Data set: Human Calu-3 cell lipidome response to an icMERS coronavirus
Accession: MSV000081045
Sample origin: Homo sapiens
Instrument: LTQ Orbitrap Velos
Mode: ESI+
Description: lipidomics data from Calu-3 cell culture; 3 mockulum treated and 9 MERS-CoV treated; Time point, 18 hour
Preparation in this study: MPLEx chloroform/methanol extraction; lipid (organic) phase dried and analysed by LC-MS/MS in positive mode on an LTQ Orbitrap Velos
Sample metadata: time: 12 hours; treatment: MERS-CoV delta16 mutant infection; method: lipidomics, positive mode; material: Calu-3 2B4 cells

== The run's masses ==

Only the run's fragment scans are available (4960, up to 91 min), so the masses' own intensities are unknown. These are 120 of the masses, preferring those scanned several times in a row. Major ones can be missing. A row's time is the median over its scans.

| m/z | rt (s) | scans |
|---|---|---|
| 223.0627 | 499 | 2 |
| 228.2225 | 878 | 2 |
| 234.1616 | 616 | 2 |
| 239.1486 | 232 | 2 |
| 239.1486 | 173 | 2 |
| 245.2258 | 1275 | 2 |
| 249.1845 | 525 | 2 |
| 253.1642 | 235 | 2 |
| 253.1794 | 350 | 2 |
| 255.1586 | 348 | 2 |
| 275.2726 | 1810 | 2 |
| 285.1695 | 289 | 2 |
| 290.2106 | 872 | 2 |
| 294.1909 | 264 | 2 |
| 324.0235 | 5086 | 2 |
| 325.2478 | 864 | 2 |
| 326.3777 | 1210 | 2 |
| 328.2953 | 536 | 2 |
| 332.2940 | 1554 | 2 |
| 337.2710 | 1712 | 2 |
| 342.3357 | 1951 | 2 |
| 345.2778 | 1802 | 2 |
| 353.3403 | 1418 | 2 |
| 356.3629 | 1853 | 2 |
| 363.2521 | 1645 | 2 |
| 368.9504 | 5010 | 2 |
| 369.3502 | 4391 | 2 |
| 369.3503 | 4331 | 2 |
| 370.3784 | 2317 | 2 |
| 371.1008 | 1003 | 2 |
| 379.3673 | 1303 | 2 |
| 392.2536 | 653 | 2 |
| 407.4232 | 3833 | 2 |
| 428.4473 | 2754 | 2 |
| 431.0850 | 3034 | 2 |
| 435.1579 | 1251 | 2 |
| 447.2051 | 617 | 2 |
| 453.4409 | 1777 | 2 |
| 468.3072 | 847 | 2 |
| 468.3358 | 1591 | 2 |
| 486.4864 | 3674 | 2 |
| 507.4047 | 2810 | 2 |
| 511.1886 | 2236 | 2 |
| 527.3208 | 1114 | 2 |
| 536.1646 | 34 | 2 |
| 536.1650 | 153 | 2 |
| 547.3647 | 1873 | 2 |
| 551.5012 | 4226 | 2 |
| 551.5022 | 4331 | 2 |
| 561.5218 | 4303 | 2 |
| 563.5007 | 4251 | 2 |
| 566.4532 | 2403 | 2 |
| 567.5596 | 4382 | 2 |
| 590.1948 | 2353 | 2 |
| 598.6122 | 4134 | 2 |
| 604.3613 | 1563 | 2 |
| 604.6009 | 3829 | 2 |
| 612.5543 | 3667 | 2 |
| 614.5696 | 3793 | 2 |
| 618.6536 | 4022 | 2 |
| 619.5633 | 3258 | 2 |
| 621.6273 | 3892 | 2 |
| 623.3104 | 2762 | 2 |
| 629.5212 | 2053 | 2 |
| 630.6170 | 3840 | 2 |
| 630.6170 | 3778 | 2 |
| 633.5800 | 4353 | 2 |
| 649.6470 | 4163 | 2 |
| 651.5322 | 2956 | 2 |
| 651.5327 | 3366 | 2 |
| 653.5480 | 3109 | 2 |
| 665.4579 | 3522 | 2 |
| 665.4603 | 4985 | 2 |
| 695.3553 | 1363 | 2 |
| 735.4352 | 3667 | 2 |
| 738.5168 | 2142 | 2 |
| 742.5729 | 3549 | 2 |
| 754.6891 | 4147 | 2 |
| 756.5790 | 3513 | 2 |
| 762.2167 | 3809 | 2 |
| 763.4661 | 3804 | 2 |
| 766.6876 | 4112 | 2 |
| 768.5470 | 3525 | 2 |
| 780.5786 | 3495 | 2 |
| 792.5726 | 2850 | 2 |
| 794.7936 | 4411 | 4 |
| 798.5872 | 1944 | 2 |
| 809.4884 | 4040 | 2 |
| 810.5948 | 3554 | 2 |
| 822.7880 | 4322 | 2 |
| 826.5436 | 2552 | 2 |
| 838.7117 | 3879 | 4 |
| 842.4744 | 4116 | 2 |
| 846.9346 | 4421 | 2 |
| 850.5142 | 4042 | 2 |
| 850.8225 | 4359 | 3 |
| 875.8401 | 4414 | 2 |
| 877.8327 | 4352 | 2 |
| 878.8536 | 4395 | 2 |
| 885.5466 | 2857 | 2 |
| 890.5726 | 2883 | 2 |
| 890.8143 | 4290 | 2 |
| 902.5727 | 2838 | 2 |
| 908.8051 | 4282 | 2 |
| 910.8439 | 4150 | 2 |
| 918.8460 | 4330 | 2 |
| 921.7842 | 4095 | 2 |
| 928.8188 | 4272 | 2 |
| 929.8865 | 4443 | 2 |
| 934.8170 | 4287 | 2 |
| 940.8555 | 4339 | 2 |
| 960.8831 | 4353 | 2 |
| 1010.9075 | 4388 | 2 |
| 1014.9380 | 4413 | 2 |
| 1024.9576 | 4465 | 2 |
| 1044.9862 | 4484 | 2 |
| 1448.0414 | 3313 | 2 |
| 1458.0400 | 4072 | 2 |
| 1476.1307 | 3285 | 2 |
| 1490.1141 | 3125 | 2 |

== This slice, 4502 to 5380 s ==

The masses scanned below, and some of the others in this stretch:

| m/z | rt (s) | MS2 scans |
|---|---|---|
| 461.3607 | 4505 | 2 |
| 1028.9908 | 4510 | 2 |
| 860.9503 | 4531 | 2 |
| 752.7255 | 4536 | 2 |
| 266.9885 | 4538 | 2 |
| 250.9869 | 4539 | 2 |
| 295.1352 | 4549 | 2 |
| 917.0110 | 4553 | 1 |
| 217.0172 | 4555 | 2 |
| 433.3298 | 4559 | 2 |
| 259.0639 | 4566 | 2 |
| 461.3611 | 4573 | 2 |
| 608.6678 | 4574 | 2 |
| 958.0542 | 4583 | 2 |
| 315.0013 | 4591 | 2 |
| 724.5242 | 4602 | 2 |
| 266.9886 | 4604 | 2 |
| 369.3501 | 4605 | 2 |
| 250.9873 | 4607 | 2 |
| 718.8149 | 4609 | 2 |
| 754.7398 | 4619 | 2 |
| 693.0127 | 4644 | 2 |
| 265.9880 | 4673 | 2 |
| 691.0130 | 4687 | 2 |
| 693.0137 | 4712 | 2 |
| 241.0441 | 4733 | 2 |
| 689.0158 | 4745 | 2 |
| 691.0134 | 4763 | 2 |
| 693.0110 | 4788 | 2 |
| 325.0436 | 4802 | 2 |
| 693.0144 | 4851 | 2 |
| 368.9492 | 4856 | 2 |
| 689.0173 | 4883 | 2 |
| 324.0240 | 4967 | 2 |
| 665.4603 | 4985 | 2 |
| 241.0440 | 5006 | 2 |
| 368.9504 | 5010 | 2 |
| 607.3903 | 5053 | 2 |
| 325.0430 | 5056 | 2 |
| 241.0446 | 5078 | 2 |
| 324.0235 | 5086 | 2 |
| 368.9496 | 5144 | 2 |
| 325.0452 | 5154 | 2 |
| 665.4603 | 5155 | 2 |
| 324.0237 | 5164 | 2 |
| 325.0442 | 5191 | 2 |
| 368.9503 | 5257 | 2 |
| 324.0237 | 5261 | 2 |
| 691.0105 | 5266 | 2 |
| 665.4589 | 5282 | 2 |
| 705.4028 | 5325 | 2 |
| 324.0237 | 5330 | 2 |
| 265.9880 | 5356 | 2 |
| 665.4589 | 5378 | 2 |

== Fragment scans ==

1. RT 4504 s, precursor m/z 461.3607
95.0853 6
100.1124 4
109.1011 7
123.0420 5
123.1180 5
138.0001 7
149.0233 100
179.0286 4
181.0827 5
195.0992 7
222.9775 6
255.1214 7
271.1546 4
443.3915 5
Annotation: Ion C29H49O4+, likely [M+H]+ of C29H48O4; structure open. Confidence 0.74. Likely class: Benzene and substituted derivatives. This scan alone may not settle the call.
Structure candidates for C29H48O4 [M+H]+, most likely first:
  0.09 1-O-decyl 2-O-undecyl benzene-1,2-dicarboxylate, CCCCCCCCCCCOC(=O)c1ccccc1C(=O)OCCCCCCCCCC
  0.05 2-henicosoxycarbonylbenzoic acid, CCCCCCCCCCCCCCCCCCCCCOC(=O)c1ccccc1C(=O)O
  0.86 other
Peak assignments:
  95.0853 C7H11+
  109.1011 C8H13+
  149.0233 C8H5O3+

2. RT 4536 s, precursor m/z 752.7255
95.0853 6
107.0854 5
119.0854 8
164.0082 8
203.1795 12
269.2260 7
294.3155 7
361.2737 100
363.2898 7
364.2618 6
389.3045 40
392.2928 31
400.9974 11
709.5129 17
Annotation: Best ion formula, uncertain: C51H94NO2+. This scan alone may not settle the call.

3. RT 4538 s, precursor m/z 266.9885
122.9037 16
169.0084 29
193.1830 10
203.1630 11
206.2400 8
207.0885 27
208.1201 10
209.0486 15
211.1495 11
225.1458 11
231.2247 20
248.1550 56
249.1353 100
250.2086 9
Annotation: Likely inorganic or metal-containing ion. This scan alone may not settle the call. Confidence 0.78.

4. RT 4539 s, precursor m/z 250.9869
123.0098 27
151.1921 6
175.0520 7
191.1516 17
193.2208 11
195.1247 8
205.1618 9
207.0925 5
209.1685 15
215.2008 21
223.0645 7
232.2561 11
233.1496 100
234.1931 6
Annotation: Likely inorganic or metal-containing ion. This scan alone may not settle the call. Confidence 0.78.

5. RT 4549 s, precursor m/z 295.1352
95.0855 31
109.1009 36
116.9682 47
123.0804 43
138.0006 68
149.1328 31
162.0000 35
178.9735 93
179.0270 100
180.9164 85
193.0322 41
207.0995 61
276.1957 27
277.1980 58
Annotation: By mass alone: 149.1328 C11H17+, 123.0804 C8H11O+, 109.1009 C8H13+, 95.0855 C7H11+.

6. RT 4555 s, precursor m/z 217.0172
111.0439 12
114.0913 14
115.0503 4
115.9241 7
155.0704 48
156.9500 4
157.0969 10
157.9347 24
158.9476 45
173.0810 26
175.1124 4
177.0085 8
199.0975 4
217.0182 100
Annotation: Unassigned.

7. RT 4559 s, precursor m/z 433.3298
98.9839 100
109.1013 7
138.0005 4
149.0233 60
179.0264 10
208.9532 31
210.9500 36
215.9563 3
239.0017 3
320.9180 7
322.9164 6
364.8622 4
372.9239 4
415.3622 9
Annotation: Best ion formula, uncertain: C27H45O4+.

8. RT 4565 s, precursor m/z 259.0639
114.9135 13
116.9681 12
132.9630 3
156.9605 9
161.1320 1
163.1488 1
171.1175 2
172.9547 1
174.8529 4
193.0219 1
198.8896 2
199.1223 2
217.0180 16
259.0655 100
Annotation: Losses from the precursor: C3H6 to 217.0180.

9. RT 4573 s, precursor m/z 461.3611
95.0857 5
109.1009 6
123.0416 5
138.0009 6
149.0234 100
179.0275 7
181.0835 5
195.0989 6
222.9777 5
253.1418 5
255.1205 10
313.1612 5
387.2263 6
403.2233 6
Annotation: Best ion formula, uncertain: C29H49O4+. Confidence 0.72.
Structure candidates for C29H48O4 [M+H]+, most likely first:
  0.11 1-O-decyl 2-O-undecyl benzene-1,2-dicarboxylate, CCCCCCCCCCCOC(=O)c1ccccc1C(=O)OCCCCCCCCCC
  0.04 2-henicosoxycarbonylbenzoic acid, CCCCCCCCCCCCCCCCCCCCCOC(=O)c1ccccc1C(=O)O
  0.85 other
Peak assignments:
  95.0857 C7H11+
  109.1009 C8H13+
  149.0234 C8H5O3+

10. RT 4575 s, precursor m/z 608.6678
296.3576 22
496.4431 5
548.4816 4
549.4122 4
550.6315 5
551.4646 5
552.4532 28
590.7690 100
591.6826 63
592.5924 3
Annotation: Likely inorganic or metal-containing ion. Confidence 0.80.

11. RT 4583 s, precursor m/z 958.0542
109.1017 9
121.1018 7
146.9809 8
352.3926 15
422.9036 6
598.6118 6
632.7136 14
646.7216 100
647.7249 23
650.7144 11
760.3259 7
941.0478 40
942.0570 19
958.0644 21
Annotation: By mass alone: 121.1018 C9H13+, 109.1017 C8H13+.

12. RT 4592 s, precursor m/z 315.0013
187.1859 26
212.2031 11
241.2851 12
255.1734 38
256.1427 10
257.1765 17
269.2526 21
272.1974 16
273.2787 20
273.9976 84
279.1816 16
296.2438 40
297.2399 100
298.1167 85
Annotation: Likely inorganic or metal-containing ion. This scan alone may not settle the call. Confidence 0.77.

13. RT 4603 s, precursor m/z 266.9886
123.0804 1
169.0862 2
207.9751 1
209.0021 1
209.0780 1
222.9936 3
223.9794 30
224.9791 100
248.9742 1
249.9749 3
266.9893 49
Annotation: Likely inorganic or metal-containing ion. Confidence 0.80.

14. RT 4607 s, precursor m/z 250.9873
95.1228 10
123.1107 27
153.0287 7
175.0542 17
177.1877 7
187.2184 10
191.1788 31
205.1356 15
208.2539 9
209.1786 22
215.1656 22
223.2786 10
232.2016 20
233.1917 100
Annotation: Likely inorganic or metal-containing ion. This scan alone may not settle the call. Confidence 0.78.

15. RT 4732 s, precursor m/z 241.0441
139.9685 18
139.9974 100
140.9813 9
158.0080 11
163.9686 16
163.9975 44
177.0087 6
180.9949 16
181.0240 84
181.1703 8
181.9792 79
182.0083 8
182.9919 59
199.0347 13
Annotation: Losses from the precursor: C2H2O to 199.0347, C2H4O2 to 181.0240.

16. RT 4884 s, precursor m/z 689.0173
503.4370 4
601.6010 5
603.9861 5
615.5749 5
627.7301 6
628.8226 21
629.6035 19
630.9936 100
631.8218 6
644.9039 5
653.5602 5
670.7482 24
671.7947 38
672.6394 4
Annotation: Likely inorganic or metal-containing ion. Confidence 0.65.

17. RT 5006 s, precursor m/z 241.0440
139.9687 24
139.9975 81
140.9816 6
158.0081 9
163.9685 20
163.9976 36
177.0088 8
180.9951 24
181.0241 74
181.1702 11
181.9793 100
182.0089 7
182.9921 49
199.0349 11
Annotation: Losses from the precursor: C2H2O to 199.0349, C2H4O2 to 181.0241.

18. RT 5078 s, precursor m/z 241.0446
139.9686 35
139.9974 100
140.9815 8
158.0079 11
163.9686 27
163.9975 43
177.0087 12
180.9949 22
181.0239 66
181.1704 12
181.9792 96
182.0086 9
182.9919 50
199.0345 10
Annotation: Losses from the precursor: C2H2O to 199.0345, C2H4O2 to 181.0239.

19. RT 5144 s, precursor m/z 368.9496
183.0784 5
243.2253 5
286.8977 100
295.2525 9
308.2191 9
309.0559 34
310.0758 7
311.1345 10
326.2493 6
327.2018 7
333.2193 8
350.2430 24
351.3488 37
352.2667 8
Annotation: Best ion formula, uncertain: C11H9BrF3N2O2S+. Some main peaks are unassigned, so the spectrum may be mixed.

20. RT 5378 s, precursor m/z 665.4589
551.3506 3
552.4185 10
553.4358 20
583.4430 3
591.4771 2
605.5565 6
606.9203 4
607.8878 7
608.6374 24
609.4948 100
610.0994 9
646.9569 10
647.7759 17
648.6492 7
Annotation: Best ion formula, uncertain: C42H64O4P+. What was isolated is the M+2 isotope of that ion.

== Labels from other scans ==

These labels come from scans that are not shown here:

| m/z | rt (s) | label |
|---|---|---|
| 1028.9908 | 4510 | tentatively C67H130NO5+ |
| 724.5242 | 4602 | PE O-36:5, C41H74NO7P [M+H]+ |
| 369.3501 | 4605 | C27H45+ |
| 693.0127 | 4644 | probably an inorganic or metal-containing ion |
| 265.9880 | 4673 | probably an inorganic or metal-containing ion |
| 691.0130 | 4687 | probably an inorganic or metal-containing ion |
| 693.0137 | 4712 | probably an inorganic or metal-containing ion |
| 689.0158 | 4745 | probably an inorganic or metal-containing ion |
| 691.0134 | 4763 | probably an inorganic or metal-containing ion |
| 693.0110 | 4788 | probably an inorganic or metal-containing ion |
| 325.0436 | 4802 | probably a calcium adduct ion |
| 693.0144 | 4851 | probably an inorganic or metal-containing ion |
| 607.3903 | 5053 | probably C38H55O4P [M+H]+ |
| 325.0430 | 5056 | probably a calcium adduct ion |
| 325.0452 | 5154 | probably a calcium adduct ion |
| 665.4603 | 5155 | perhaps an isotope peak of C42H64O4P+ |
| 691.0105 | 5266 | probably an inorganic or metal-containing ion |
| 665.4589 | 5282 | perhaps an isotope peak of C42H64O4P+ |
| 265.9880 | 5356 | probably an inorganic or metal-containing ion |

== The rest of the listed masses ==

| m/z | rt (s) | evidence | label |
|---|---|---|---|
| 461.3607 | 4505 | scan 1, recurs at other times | probably C29H48O4 [M+H]+ (perhaps background, or a peak's tail) |
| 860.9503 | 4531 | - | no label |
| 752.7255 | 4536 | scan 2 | tentatively C51H94NO2+ |
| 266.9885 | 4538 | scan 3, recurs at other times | probably an inorganic or metal-containing ion (perhaps background, or a peak's tail) |
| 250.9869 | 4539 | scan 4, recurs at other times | probably an inorganic or metal-containing ion (perhaps background, or a peak's tail) |
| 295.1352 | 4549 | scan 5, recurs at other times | no label (perhaps background, or a peak's tail) |
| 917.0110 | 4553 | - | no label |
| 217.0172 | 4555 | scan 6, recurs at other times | no label (perhaps background, or a peak's tail) |
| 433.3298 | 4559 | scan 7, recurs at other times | tentatively C27H45O4+ (perhaps background, or a peak's tail) |
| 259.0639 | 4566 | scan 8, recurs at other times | no label (perhaps background, or a peak's tail) |
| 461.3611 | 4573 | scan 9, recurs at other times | tentatively C29H49O4+ (perhaps background, or a peak's tail) |
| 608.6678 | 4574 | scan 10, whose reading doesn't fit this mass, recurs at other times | no label (perhaps background, or a peak's tail) |
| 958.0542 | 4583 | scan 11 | no label |
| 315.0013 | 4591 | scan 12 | probably an inorganic or metal-containing ion |
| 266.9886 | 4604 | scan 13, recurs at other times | probably an inorganic or metal-containing ion (perhaps background, or a peak's tail) |
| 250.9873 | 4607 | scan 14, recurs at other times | probably an inorganic or metal-containing ion (perhaps background, or a peak's tail) |
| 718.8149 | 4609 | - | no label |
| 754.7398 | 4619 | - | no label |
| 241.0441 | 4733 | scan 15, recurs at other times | no label (perhaps background, or a peak's tail) |
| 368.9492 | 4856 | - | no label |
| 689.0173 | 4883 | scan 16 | probably an inorganic or metal-containing ion |
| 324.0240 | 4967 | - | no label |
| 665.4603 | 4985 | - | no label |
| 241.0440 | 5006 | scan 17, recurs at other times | no label (perhaps background, or a peak's tail) |
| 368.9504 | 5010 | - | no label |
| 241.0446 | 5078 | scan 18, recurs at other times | no label (perhaps background, or a peak's tail) |
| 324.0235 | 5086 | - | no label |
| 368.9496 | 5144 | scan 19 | tentatively C11H9BrF3N2O2S+ (the spectrum may be mixed) |
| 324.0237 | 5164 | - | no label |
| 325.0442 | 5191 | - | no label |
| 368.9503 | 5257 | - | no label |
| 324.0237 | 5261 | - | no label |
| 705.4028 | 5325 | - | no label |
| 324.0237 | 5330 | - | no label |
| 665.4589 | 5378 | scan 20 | perhaps an isotope peak of C42H64O4P+ |